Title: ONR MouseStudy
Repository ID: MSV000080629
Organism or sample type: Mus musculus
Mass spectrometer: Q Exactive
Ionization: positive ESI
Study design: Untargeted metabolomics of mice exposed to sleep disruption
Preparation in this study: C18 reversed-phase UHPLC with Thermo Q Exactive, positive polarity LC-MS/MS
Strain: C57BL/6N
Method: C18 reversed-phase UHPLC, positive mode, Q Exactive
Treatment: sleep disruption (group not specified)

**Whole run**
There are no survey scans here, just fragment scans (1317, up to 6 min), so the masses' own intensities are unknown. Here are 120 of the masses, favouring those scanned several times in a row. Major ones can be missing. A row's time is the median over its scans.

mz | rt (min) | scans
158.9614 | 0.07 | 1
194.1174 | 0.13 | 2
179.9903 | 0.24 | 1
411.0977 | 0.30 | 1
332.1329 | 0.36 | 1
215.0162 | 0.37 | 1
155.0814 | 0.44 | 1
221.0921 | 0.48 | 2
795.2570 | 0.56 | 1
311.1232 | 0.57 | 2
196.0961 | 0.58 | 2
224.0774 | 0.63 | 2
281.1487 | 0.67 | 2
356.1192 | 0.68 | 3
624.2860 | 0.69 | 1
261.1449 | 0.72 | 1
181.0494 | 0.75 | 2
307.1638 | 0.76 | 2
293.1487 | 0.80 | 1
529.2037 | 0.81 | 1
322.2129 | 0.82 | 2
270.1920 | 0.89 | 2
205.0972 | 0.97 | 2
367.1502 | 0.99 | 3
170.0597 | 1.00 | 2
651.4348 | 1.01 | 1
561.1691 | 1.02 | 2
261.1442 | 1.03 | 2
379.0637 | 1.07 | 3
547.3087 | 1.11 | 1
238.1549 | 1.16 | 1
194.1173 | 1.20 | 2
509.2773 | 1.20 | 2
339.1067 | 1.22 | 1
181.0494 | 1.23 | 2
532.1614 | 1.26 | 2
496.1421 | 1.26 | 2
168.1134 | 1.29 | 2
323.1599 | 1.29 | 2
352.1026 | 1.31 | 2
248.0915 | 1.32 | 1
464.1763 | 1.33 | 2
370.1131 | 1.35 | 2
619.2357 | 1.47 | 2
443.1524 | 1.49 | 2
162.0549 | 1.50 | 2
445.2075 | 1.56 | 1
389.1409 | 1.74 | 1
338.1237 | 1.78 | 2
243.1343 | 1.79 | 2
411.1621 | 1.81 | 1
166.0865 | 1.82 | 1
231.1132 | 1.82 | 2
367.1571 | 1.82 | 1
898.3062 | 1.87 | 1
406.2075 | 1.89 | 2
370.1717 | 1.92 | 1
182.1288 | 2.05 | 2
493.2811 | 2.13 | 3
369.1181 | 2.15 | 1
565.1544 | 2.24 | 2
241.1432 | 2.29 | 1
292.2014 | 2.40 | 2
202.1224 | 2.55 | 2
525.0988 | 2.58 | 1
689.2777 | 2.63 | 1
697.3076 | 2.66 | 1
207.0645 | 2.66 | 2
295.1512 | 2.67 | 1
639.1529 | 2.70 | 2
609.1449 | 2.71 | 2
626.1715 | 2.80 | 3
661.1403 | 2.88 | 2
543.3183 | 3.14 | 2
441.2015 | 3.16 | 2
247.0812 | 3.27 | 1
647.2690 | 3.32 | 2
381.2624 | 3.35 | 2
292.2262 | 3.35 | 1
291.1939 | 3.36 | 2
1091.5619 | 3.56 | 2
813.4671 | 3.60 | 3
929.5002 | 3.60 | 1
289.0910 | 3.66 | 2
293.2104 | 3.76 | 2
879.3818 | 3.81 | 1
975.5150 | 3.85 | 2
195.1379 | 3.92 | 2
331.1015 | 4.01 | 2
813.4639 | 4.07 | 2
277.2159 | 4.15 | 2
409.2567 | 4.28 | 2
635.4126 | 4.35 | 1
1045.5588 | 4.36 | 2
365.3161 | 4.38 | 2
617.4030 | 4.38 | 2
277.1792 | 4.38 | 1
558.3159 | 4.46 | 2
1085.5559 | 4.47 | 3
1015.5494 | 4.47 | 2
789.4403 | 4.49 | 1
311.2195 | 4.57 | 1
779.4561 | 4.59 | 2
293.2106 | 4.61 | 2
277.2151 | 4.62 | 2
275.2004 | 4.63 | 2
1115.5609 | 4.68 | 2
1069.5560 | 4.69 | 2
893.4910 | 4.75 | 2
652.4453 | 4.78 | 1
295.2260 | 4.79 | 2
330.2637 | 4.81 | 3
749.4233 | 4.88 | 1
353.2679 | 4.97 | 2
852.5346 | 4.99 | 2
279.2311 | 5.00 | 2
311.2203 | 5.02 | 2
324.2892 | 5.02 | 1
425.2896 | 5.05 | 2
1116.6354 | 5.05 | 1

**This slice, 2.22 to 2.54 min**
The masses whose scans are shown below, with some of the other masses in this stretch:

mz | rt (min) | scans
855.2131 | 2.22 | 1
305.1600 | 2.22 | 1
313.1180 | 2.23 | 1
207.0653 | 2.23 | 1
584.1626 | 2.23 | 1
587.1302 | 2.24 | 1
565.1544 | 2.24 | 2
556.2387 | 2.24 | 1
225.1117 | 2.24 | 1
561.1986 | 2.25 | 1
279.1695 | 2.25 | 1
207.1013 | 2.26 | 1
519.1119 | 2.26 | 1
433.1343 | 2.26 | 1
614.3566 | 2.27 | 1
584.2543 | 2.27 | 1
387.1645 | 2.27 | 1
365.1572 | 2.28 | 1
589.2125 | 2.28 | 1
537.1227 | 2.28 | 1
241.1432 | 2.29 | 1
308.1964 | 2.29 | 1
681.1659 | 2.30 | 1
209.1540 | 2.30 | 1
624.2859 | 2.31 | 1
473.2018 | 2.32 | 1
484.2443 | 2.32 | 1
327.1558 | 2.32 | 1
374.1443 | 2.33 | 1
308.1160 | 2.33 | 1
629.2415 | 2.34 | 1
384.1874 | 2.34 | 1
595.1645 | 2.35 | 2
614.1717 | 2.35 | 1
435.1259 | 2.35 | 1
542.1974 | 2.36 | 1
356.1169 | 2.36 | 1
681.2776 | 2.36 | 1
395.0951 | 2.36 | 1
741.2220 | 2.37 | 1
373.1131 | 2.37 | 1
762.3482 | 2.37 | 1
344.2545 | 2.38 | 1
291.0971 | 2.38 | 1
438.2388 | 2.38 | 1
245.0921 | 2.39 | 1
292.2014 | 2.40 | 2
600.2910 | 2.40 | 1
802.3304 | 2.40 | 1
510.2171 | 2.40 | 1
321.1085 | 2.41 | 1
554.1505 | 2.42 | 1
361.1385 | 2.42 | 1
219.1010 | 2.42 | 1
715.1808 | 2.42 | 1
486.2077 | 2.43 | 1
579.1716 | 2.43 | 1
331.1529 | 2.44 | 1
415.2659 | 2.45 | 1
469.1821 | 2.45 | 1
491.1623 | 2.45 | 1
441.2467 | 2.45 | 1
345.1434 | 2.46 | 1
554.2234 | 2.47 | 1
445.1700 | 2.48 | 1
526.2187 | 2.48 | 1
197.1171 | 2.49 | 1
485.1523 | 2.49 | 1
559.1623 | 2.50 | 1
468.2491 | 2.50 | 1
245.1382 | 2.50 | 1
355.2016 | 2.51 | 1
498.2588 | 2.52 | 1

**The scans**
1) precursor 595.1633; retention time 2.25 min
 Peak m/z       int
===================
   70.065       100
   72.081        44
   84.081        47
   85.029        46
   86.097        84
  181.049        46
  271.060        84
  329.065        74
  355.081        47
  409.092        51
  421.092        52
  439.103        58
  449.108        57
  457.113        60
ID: Precursor loses C6H10O4 to 449.108, C12H20O10 to 271.060. Small ions: 86.097 C5H12N+, 85.029 C4H5O2+, 84.081 C5H10N+, 72.081 C4H10N+, 70.065 C4H8N+. No formula scored well. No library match.

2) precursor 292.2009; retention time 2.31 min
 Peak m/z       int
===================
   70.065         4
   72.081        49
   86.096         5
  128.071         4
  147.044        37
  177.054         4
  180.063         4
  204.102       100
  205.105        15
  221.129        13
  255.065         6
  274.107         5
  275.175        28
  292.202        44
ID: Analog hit: a known compound | NCCCCNCCCNC(=O)C=Cc1ccccc1 | [M+H]+ | delta +15.9949 | +O. Likely C16H25N3O2, observed as [M+H]+. Suggests an extra oxygen (hydroxylated or oxidized form). The scaffold is a hypothesis.
Annotated peaks: m/z 72.081 C4H10N+ | m/z 147.044 C9H7O2+ (loss of C7H19N3) | m/z 204.102 C12H14NO2+ (loss of C4H12N2) | m/z 221.129 C12H17N2O2+ (loss of C4H9N) | m/z 275.175 C16H23N2O2+ (loss of NH3) | m/z 292.202 C16H26N3O2+ (precursor)

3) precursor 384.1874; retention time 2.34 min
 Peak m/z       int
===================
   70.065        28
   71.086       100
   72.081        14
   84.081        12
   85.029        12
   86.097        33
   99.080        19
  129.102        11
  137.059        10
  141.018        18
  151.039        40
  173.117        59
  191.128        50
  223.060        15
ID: Small ions: 86.097 C5H12N+, 85.029 C4H5O2+, 84.081 C5H10N+, 72.081 C4H10N+, 71.086 C5H11+, 70.065 C4H8N+. No formula scored well. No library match.

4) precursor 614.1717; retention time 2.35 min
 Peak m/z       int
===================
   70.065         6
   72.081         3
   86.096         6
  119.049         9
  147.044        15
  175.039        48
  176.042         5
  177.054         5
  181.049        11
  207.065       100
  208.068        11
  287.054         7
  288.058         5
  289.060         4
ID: Composition C26H32NO16+; not identified further. (p = 0.94).
Annotated peaks: m/z 119.049 C8H7O+ | m/z 147.044 C9H7O2+ | m/z 175.039 C10H7O3+ | m/z 177.054 C10H9O3+ | m/z 181.049 C9H9O4+ | m/z 207.065 C11H11O4+ | m/z 287.054 C15H11O6+ | m/z 288.058 C7H14NO11+

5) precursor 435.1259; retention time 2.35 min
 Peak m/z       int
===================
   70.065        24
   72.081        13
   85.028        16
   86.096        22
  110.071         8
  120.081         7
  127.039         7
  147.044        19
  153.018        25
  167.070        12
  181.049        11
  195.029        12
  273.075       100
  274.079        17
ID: Precursor loses C6H10O5 to 273.075. Small ions: 120.081 C8H10N+, 86.096 C5H12N+, 85.028 C4H5O2+, 72.081 C4H10N+, 70.065 C4H8N+. No formula scored well. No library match.

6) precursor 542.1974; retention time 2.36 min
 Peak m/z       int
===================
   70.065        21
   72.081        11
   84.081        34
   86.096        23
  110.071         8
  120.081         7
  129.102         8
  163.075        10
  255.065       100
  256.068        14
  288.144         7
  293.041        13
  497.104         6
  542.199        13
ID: Small ions: 120.081 C8H10N+, 86.096 C5H12N+, 84.081 C5H10N+, 72.081 C4H10N+, 70.065 C4H8N+. No formula scored well. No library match.

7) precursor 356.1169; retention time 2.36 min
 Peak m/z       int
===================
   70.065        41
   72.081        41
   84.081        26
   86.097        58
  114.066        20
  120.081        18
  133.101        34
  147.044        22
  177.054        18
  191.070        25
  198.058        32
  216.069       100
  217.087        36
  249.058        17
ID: Small ions: 133.101 C10H13+, 120.081 C8H10N+, 86.097 C5H12N+, 84.081 C5H10N+, 72.081 C4H10N+, 70.065 C4H8N+. No formula scored well. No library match.

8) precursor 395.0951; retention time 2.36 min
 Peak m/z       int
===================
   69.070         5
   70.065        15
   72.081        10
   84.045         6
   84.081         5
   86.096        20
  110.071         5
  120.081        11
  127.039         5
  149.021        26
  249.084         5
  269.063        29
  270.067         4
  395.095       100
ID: Small ions: 120.081 C8H10N+, 86.096 C5H12N+, 84.081 C5H10N+, 84.045 C4H6NO+, 72.081 C4H10N+, 70.065 C4H8N+, 69.070 C5H9+. No formula scored well. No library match.

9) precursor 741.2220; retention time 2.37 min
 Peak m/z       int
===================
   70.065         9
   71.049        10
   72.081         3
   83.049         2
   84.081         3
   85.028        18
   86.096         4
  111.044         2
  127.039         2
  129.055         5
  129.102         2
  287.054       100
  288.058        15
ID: Likely Kaempferol-3-O-robinoside-7-O-rhamnoside, CC1OC(OCC2OC(Oc3c(-c4ccc(O)cc4)oc4cc(OC5OC(C)C(O)C(O)C5O)cc(O)c4c3=O)C(O)C(O)C2O)C(O)C(O)C1O or a close isomer (C33H40O19, [M+H]+). (p = 0.89). Class: Flavonoids.
Annotated peaks: m/z 71.049 C4H7O+ | m/z 85.028 C4H5O2+ | m/z 129.055 C6H9O3+ | m/z 287.054 C15H11O6+

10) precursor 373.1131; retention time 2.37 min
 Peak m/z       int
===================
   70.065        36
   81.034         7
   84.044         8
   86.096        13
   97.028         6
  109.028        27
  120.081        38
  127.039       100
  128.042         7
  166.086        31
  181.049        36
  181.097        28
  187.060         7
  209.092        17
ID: Small ions: 120.081 C8H10N+, 86.096 C5H12N+, 84.044 C4H6NO+, 70.065 C4H8N+. No formula scored well. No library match.

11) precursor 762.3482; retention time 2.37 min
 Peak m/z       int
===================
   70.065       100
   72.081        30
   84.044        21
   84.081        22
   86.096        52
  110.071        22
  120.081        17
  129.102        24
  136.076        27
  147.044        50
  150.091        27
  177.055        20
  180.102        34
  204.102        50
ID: Small ions: 120.081 C8H10N+, 86.096 C5H12N+, 84.081 C5H10N+, 84.044 C4H6NO+, 72.081 C4H10N+, 70.065 C4H8N+. No formula scored well. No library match.

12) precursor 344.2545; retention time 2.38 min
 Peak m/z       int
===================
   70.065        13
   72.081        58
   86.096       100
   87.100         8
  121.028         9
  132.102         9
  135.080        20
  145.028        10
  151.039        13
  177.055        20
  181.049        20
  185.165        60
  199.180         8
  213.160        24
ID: Ion C17H34N3O4+, likely [M+H]+ of C17H33N3O4; structure open. (p = 0.94). Class: Polypeptides.
Annotated peaks: m/z 70.065 C4H8N+ | m/z 72.081 C4H10N+ | m/z 86.096 C5H12N+ | m/z 121.028 C7H5O2+ | m/z 132.102 C6H14NO2+ | m/z 135.080 C9H11O+ | m/z 145.028 C9H5O2+ | m/z 151.039 C8H7O3+ | m/z 177.055 C10H9O3+ | m/z 181.049 C9H9O4+ | m/z 185.165 C10H21N2O+ (loss of C7H13NO3) | m/z 199.180 C11H23N2O+ (loss of C6H11NO3) | m/z 213.160 C11H21N2O2+ (loss of C6H13NO2)
Structure candidates for C17H33N3O4 [M+H]+, most likely first: Val-Ile-Ile, CCC(C)C(NC(=O)C(NC(=O)C(N)C(C)C)C(C)CC)C(=O)O 6% | Val-Ile-Leu, CCC(C)C(NC(=O)C(N)C(C)C)C(=O)NC(CC(C)C)C(=O)O 4% | Val-Leu-Ile, CCC(C)C(NC(=O)C(CC(C)C)NC(=O)C(N)C(C)C)C(=O)O 3% | other 87%

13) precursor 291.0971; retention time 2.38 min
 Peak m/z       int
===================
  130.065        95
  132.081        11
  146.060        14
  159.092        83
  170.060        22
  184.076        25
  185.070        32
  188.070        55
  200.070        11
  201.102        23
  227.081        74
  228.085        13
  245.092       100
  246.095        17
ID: Tentatively Malonyltryptophan, O=C(O)CC(=O)NC(Cc1c[nH]c2ccccc12)C(=O)O (C14H14N2O5, [M+H]+). (p = 0.67). Class: Carboxylic acids and derivatives.
Annotated peaks: m/z 130.065 C9H8N+ (loss of C5H7NO5) | m/z 132.081 C9H10N+ (loss of C5H5NO5) | m/z 146.060 C9H8NO+ (loss of C5H7NO4) | m/z 159.092 C10H11N2+ (loss of C4H4O5) | m/z 170.060 C11H8NO+ (loss of C3H7NO4) | m/z 184.076 C12H10NO+ (loss of C2H5NO4) | m/z 185.070 C11H9N2O+ (loss of C3H6O4) | m/z 188.070 C11H10NO2+ (loss of C3H5NO3) | m/z 200.070 C12H10NO2+ (loss of C2H5NO3) | m/z 201.102 C12H13N2O+ (loss of C2H2O4) | m/z 227.081 C13H11N2O2+ (loss of CH2O2 + H2O) | m/z 245.092 C13H13N2O3+ (loss of CH2O2)
Structure candidates for C14H14N2O5 [M+H]+, most likely first: Malonyltryptophan, O=C(O)CC(=O)NC(Cc1c[nH]c2ccccc12)C(=O)O 67% | other 33%

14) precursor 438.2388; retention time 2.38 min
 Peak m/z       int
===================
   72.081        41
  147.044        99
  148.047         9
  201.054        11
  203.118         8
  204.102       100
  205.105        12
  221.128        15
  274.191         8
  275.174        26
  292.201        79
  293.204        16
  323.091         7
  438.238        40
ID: [M+H]+ of C25H31N3O4. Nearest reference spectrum Dicoumaroyl Spermidine, O=C(C=Cc1ccc(O)cc1)NCCCCNCCCNC(=O)C=Cc1ccc(O)cc1; the fit is partial, so an isomer is as likely. Belongs to Benzenoids > Benzene and substituted derivatives.
Annotated peaks: m/z 72.081 C4H10N+ | m/z 147.044 C9H7O2+ | m/z 203.118 C12H15N2O+ | m/z 204.102 C12H14NO2+ | m/z 221.128 C12H17N2O2+ | m/z 274.191 C16H24N3O+ (loss of C9H8O3) | m/z 275.174 C16H23N2O2+ (loss of C9H9NO2) | m/z 292.201 C16H26N3O2+ (loss of C9H6O2) | m/z 438.238 C25H32N3O4+ (precursor)

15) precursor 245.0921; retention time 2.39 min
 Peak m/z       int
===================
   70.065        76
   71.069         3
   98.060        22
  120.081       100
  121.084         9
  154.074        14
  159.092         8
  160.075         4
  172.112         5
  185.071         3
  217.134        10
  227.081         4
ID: Tentative composition C13H13N2O3+. (p = 0.73).
Annotated peaks: m/z 70.065 C4H8N+ (loss of C9H5NO3) | m/z 98.060 C5H8NO+ (loss of C8H5NO2) | m/z 120.081 C8H10N+ (loss of C5H3NO3) | m/z 154.074 C7H10N2O2+• | m/z 159.092 C10H11N2+ (loss of C3H2O3)

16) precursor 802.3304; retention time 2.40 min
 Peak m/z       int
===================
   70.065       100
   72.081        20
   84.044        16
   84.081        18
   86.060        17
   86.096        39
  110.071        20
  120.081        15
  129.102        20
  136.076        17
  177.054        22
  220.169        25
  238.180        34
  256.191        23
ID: Small ions: 136.076 C8H10NO+, 120.081 C8H10N+, 86.096 C5H12N+, 86.060 C4H8NO+, 84.081 C5H10N+, 84.044 C4H6NO+, 72.081 C4H10N+, 70.065 C4H8N+. No formula scored well. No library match.

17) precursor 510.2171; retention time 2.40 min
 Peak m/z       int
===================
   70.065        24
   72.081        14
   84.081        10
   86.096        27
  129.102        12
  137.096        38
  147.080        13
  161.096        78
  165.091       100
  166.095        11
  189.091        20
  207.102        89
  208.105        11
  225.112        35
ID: Composition C21H36NO13+; not identified further. (p = 0.97).
Annotated peaks: m/z 137.096 C9H13O+ | m/z 147.080 C10H11O+ | m/z 161.096 C11H13O+ | m/z 165.091 C10H13O2+ | m/z 189.091 C12H13O2+ | m/z 207.102 C12H15O3+ | m/z 225.112 C12H17O4+

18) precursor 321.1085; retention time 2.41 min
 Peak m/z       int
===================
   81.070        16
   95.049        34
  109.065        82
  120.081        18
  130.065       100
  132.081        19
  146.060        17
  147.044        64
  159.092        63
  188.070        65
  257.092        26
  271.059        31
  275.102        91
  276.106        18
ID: Precursor loses CH2O2 to 275.102, CH2O2 + H2O to 257.092. Formula candidates: C15H17N2O6+, score 0.89. If right, neutral C15H16N2O6, [M+H]+. If C15H17N2O6+: fragments: 275.102 C14H15N2O4+, 257.092 C14H13N2O3+, 188.070 C11H10NO2+, 159.092 C10H11N2+, 147.044 C9H7O2+, 146.060 C9H8NO+, 132.081 C9H10N+, 130.065 C9H8N+, 120.081 C8H10N+, 109.065 C7H9O+, 95.049 C6H7O+, 81.070 C6H9+. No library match. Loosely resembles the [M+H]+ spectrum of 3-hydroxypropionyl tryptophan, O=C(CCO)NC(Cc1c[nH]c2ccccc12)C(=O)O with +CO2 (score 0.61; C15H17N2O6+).

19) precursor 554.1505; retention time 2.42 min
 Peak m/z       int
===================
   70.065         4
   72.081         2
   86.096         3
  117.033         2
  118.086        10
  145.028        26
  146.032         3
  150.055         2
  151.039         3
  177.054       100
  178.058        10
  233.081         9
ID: Ion C24H28NO14+, likely [M+NH4]+ of C24H24O14; structure open. (p = 0.71).
Annotated peaks: m/z 145.028 C9H5O2+ | m/z 177.054 C10H9O3+ | m/z 233.081 C13H13O4+
Structure candidates for C24H24O14 [M+NH4]+, most likely first: COc1cc(C=CC(=O)OC(C(O)C(=O)O)C(O)C(OC(=O)c2ccc(O)c(OC)c2)C(=O)O)ccc1O (in silico) 7% | COc1cc(C=CC(=O)OC(C(=O)O)C(O)C(O)C(OC(=O)c2ccc(O)c(OC)c2)C(=O)O)ccc1O (in silico) 6% | other 87%

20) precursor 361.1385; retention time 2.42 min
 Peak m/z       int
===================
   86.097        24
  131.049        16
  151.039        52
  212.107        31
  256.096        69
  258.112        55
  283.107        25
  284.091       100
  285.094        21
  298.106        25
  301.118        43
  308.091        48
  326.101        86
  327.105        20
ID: Tentative composition C18H21N2O6+. The call may need more than this one scan. (p = 0.68).
Annotated peaks: m/z 86.097 C5H12N+ | m/z 131.049 C9H7O+ | m/z 151.039 C8H7O3+ | m/z 212.107 C14H14NO+ (loss of C4H7NO5) | m/z 256.096 C15H14NO3+ (loss of C3H7NO3) | m/z 258.112 C15H16NO3+ (loss of C3H5NO3) | m/z 283.107 C16H15N2O3+ (loss of C2H6O3) | m/z 284.091 C16H14NO4+ (loss of C2H7NO2) | m/z 298.106 C17H16NO4+ (loss of CH5NO2) | m/z 301.118 C16H17N2O4+ (loss of C2H4O2) | m/z 308.091 C18H14NO4+ (loss of 2 H2O + NH3) | m/z 326.101 C18H16NO5+ (loss of H2O + NH3)

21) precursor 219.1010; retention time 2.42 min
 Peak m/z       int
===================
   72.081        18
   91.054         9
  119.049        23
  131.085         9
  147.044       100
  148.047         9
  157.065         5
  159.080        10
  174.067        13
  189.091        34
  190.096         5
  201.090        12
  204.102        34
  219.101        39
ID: Composition C13H15O3+; not identified further. (p = 0.98).
Annotated peaks: m/z 91.054 C7H7+ (loss of C6H8O3) | m/z 119.049 C8H7O+ (loss of C5H8O2) | m/z 131.085 C10H11+ (loss of C3H4O3) | m/z 147.044 C9H7O2+ (loss of C4H8O) | m/z 157.065 C11H9O+ (loss of C2H6O2) | m/z 159.080 C11H11O+ (loss of C2H4O2) | m/z 174.067 C11H10O2+• | m/z 189.091 C12H13O2+ (loss of CH2O) | m/z 201.090 C13H13O2+ (loss of H2O) | m/z 219.101 C13H15O3+ (precursor)
Structure candidates for C13H14O3 [M+H]+, most likely first: but-2-enyl 3-(4-hydroxyphenyl)prop-2-enoate, CC=CCOC(=O)C=Cc1ccc(O)cc1 34% | other 66%

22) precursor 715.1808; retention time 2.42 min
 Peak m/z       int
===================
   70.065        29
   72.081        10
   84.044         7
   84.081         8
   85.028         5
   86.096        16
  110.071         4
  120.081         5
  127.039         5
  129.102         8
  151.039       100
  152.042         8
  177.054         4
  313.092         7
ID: Small ions: 86.096 C5H12N+, 84.081 C5H10N+, 84.044 C4H6NO+, 72.081 C4H10N+, 70.065 C4H8N+. No formula scored well. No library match.

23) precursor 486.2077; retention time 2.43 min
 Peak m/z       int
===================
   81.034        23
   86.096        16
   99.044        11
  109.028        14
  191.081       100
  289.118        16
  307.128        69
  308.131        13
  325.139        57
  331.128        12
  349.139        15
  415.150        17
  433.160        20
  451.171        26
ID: Ion C21H32N3O10+, likely [M+NH4]+ of C21H28N2O10; structure open. (p = 0.74).
Annotated peaks: m/z 81.034 C5H5O+ | m/z 86.096 C5H12N+ | m/z 99.044 C5H7O2+ | m/z 109.028 C6H5O2+ | m/z 191.081 C10H11N2O2+ | m/z 289.118 C15H17N2O4+ (loss of C6H15NO6) | m/z 307.128 C15H19N2O5+ (loss of C6H13NO5) | m/z 325.139 C15H21N2O6+ (loss of C6H11NO4) | m/z 349.139 C17H21N2O6+ (loss of C4H11NO4) | m/z 415.150 C21H23N2O7+ | m/z 433.160 C21H25N2O8+ (loss of 2 H2O + NH3) | m/z 451.171 C21H27N2O9+ (loss of H2O + NH3)

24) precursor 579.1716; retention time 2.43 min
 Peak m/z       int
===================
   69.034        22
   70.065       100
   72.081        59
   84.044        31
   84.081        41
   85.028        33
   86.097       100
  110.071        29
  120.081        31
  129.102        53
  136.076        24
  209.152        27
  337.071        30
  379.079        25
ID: Small ions: 120.081 C8H10N+, 86.097 C5H12N+, 85.028 C4H5O2+, 84.081 C5H10N+, 84.044 C4H6NO+, 72.081 C4H10N+, 70.065 C4H8N+, 69.034 C4H5O+. No formula scored well. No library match.

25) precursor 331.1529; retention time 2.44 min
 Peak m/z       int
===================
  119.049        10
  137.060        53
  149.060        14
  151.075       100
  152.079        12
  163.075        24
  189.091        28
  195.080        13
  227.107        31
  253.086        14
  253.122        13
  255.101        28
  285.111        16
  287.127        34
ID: Ion C19H23O5+, likely [M+H]+ of C19H22O5; structure open. (p = 0.95).
Annotated peaks: m/z 119.049 C8H7O+ | m/z 137.060 C8H9O2+ (loss of C11H14O3) | m/z 149.060 C9H9O2+ (loss of C10H14O3) | m/z 151.075 C9H11O2+ (loss of C10H12O3) | m/z 163.075 C10H11O2+ (loss of C9H12O3) | m/z 189.091 C12H13O2+ (loss of C7H10O3) | m/z 195.080 C14H11O+ (loss of C5H12O4) | m/z 227.107 C15H15O2+ (loss of C4H8O3) | m/z 253.086 C16H13O3+ | m/z 253.122 C17H17O2+ (loss of C2H6O3) | m/z 255.101 C16H15O3+ (loss of C3H8O2) | m/z 285.111 C17H17O4+ (loss of C2H6O) | m/z 287.127 C17H19O4+ (loss of C2H4O)

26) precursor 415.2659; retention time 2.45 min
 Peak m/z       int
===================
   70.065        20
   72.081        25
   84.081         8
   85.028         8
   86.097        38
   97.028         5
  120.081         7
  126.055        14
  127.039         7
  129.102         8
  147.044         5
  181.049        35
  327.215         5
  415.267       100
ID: Small ions: 120.081 C8H10N+, 86.097 C5H12N+, 85.028 C4H5O2+, 84.081 C5H10N+, 72.081 C4H10N+, 70.065 C4H8N+. No formula scored well. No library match.

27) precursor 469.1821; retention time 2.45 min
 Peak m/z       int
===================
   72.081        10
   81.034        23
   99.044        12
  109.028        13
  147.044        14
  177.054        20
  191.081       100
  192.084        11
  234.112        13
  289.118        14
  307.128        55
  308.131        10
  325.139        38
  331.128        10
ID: Comes out with scan 23, and the two masses fit one molecule, C21H28N2O10, as [M+NH4]+ there and [M+H]+ here. So this ion is probably C21H29N2O10+.
Annotated peaks: m/z 72.081 C4H10N+ | m/z 81.034 C5H5O+ | m/z 99.044 C5H7O2+ | m/z 109.028 C6H5O2+ | m/z 147.044 C9H7O2+ | m/z 177.054 C10H9O3+ | m/z 191.081 C10H11N2O2+ | m/z 234.112 C13H16NO3+ | m/z 289.118 C15H17N2O4+ (loss of C6H12O6) | m/z 307.128 C15H19N2O5+ (loss of C6H10O5) | m/z 325.139 C15H21N2O6+ (loss of C6H8O4) | m/z 331.128 C17H19N2O5+ (loss of C4H10O5)

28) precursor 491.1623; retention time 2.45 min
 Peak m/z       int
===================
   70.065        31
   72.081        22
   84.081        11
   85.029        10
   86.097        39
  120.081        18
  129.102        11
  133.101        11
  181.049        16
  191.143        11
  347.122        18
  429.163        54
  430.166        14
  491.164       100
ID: Comes out with scan 23, and the two masses fit one molecule, C21H28N2O10, as [M+NH4]+ there and [M+Na]+ here. So this ion is probably C21H28N2NaO10+.
Annotated peaks: m/z 70.065 C4H8N+ | m/z 72.081 C4H10N+ | m/z 84.081 C5H10N+ | m/z 85.029 C4H5O2+ | m/z 86.097 C5H12N+ | m/z 120.081 C8H10N+ | m/z 129.102 C6H13N2O+ | m/z 133.101 C10H13+ | m/z 181.049 C9H9O4+ | m/z 191.143 C13H19O+ | m/z 429.163 C20H26N2NaO7+ (loss of CH2O3) | m/z 491.164 C21H28N2NaO10+ (precursor)

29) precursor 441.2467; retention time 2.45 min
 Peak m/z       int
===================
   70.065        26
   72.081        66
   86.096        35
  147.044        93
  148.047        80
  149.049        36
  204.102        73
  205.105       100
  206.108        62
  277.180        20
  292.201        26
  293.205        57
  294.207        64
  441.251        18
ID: Small ions: 86.096 C5H12N+, 72.081 C4H10N+, 70.065 C4H8N+. No formula scored well. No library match.

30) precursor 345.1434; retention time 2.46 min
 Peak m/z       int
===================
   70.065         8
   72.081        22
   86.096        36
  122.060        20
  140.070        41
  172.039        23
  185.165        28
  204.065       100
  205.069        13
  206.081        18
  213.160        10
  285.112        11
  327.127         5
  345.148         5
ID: Tentative composition C18H21N2O5+. Another ion of the same compound would help confirm this. (p = 0.55).
Annotated peaks: m/z 70.065 C4H8N+ | m/z 72.081 C4H10N+ | m/z 86.096 C5H12N+ | m/z 122.060 C7H8NO+ | m/z 140.070 C7H10NO2+ | m/z 172.039 C10H6NO2+ (loss of C8H15NO3) | m/z 204.065 C11H10NO3+ (loss of C7H11NO2) | m/z 206.081 C11H12NO3+ (loss of C7H9NO2) | m/z 285.112 C17H17O4+ (loss of CH4N2O) | m/z 345.148 C18H21N2O5+ (precursor)

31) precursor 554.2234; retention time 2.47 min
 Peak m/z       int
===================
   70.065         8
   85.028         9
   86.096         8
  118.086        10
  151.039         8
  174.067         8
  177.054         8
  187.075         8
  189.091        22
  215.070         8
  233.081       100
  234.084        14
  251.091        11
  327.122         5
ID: Ion C26H36NO12+, likely [M+NH4]+ of C26H32O12; structure open. (p = 0.99).
Annotated peaks: m/z 85.028 C4H5O2+ | m/z 151.039 C8H7O3+ | m/z 177.054 C10H9O3+ | m/z 187.075 C12H11O2+ | m/z 189.091 C12H13O2+ | m/z 215.070 C13H11O3+ | m/z 233.081 C13H13O4+ | m/z 251.091 C13H15O5+ | m/z 327.122 C19H19O5+

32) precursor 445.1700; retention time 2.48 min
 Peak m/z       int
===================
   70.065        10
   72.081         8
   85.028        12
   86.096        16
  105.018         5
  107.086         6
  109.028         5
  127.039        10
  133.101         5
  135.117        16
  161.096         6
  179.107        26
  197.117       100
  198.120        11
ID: Small ions: 135.117 C10H15+, 133.101 C10H13+, 107.086 C8H11+, 86.096 C5H12N+, 85.028 C4H5O2+, 72.081 C4H10N+, 70.065 C4H8N+. No formula scored well. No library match.

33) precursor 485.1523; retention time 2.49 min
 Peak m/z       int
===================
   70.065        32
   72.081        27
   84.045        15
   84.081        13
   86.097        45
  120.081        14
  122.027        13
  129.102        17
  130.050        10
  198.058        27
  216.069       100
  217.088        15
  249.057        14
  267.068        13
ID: Small ions: 130.050 C5H8NO3+, 120.081 C8H10N+, 86.097 C5H12N+, 84.081 C5H10N+, 84.045 C4H6NO+, 72.081 C4H10N+, 70.065 C4H8N+. No formula scored well. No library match.

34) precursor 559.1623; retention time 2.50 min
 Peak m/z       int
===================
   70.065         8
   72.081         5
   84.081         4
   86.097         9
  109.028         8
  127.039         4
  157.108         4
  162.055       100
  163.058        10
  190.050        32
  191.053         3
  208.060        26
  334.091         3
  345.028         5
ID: Small ions: 86.097 C5H12N+, 72.081 C4H10N+, 70.065 C4H8N+. No formula scored well. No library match.

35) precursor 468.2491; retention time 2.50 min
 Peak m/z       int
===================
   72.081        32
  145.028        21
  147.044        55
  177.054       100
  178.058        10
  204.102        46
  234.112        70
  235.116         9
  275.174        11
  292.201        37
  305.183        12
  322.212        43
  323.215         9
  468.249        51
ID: [M+H]+ of C26H33N3O5; a weak lead is COc1cc(C=CC(=O)NCCCCN(CCCN)C(=O)C=Cc2ccc(O)cc2)ccc1O or something close to it. (p = 0.53). Class: Cinnamic acids and derivatives.
Annotated peaks: m/z 72.081 C4H10N+ | m/z 145.028 C9H5O2+ | m/z 147.044 C9H7O2+ | m/z 177.054 C10H9O3+ | m/z 204.102 C12H14NO2+ | m/z 234.112 C13H16NO3+ | m/z 275.174 C16H23N2O2+ (loss of C10H11NO3) | m/z 292.201 C16H26N3O2+ (loss of C10H8O3) | m/z 322.212 C17H28N3O3+ (loss of C9H6O2) | m/z 468.249 C26H34N3O5+ (precursor)
Structure candidates for C26H33N3O5 [M+H]+, most likely first: COc1cc(C=CC(=O)NCCCCN(CCCN)C(=O)C=Cc2ccc(O)cc2)ccc1O 12% | COc1cc(C=CC(=O)NCCCCNCCCNC(=O)C=Cc2ccc(O)cc2)ccc1O 11% | COc1cc(C=CC(=O)N(CCCCN)CCCNC(=O)C=Cc2ccc(O)cc2)ccc1O 10% | COc1cc(C=CC(=O)NCCCNCCCCNC(=O)C=Cc2ccc(O)cc2)ccc1O 5% | other 62%

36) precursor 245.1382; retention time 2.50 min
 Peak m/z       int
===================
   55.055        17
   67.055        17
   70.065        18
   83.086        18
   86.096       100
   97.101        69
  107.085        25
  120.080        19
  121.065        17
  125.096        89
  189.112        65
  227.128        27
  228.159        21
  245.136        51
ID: Precursor loses H2O to 227.128, C6H10O5 to 83.086. Small ions: 120.080 C8H10N+, 107.085 C8H11+, 97.101 C7H13+, 86.096 C5H12N+, 83.086 C6H11+, 70.065 C4H8N+, 67.055 C5H7+, 55.055 C4H7+. No formula scored well. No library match.

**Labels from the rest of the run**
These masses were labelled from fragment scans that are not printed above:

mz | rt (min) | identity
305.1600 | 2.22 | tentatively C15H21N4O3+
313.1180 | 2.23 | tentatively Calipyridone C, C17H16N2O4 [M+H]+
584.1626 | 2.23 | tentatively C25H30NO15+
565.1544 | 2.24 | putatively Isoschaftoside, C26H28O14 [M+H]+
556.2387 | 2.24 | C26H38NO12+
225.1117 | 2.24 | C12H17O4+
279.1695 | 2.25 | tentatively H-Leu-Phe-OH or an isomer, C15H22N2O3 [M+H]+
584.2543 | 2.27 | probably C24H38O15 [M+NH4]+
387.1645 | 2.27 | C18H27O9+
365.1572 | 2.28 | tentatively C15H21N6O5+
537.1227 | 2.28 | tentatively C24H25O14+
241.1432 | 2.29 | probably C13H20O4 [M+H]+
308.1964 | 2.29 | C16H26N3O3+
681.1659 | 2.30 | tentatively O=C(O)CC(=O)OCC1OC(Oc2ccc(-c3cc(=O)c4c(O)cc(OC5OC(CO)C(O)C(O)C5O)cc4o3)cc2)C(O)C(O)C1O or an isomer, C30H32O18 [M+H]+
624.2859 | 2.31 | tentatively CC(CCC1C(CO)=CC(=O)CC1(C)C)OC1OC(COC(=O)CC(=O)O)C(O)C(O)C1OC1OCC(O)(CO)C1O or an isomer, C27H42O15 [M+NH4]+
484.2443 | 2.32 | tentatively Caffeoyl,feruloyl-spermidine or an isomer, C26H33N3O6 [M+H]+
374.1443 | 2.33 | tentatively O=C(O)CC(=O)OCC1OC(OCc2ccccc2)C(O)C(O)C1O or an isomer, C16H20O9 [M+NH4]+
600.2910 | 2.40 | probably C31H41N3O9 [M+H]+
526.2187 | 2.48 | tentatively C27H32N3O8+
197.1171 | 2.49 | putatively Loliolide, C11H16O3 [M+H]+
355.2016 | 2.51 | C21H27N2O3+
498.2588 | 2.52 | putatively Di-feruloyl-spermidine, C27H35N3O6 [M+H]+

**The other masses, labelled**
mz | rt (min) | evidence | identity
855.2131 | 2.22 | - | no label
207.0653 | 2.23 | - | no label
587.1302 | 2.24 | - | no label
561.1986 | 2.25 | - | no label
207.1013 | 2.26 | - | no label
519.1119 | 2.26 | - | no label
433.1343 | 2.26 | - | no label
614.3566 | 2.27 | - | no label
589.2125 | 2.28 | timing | probably [M+Na]+ of the molecule that gives 584.2543 (C24H38O15)
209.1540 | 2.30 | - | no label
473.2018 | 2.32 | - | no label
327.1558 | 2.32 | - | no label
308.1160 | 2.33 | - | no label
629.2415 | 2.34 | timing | probably [M+Na]+ of the molecule that gives 624.2859 (C27H42O15)
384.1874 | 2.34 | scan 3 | no label
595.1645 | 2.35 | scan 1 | no label
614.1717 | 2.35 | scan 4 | C26H32NO16+
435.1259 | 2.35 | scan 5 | no label
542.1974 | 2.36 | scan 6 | no label
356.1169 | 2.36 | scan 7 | no label
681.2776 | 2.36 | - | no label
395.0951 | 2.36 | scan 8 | no label
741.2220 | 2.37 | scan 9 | likely Kaempferol-3-O-robinoside-7-O-rhamnoside or an isomer, C33H40O19 [M+H]+
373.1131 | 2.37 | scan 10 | no label
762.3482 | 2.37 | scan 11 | no label
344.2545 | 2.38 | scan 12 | probably C17H33N3O4 [M+H]+
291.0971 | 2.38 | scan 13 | tentatively Malonyltryptophan, C14H14N2O5 [M+H]+
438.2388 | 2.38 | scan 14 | tentatively Dicoumaroyl Spermidine or an isomer, C25H31N3O4 [M+H]+
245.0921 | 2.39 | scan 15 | tentatively C13H13N2O3+
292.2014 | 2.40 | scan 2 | probably C16H25N3O2 [M+H]+
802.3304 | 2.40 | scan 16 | no label
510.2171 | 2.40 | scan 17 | C21H36NO13+
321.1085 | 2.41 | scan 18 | no label
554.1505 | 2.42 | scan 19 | probably C24H24O14 [M+NH4]+
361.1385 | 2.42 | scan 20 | tentatively C18H21N2O6+
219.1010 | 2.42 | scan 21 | C13H15O3+
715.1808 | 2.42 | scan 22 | no label
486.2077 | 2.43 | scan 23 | probably C21H28N2O10 [M+NH4]+
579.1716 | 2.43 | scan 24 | no label
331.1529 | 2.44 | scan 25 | probably C19H22O5 [M+H]+
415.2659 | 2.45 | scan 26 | no label
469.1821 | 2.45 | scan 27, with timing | probably [M+H]+ of the molecule that gives 486.2077 (C21H28N2O10)
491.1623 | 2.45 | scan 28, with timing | probably [M+Na]+ of the molecule that gives 486.2077 (C21H28N2O10)
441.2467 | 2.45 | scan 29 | no label
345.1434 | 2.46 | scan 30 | tentatively C18H21N2O5+
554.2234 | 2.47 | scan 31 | probably C26H32O12 [M+NH4]+
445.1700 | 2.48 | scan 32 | no label
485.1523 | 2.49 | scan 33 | no label
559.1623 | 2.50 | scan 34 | no label
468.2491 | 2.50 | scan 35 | tentatively COc1cc(C=CC(=O)NCCCCN(CCCN)C(=O)C=Cc2ccc(O)cc2)ccc1O or an isomer, C26H33N3O5 [M+H]+
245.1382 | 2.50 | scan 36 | no label

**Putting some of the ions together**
- At 2.27 min, 2 masses probably come from one molecule, C24H38O15: 584.2543 [M+NH4]+ and 589.2125 [M+Na]+.
- At 2.31 min, 2 masses probably come from one molecule, tentatively CC(CCC1C(CO)=CC(=O)CC1(C)C)OC1OC(COC(=O)CC(=O)O)C(O)C(O)C1OC1OCC(O)(CO)C1O or an isomer (C27H42O15): 624.2859 [M+NH4]+ and 629.2415 [M+Na]+.
- At 2.43 min, 3 masses probably come from one molecule, C21H28N2O10: 486.2077 [M+NH4]+, 469.1821 [M+H]+ and 491.1623 [M+Na]+.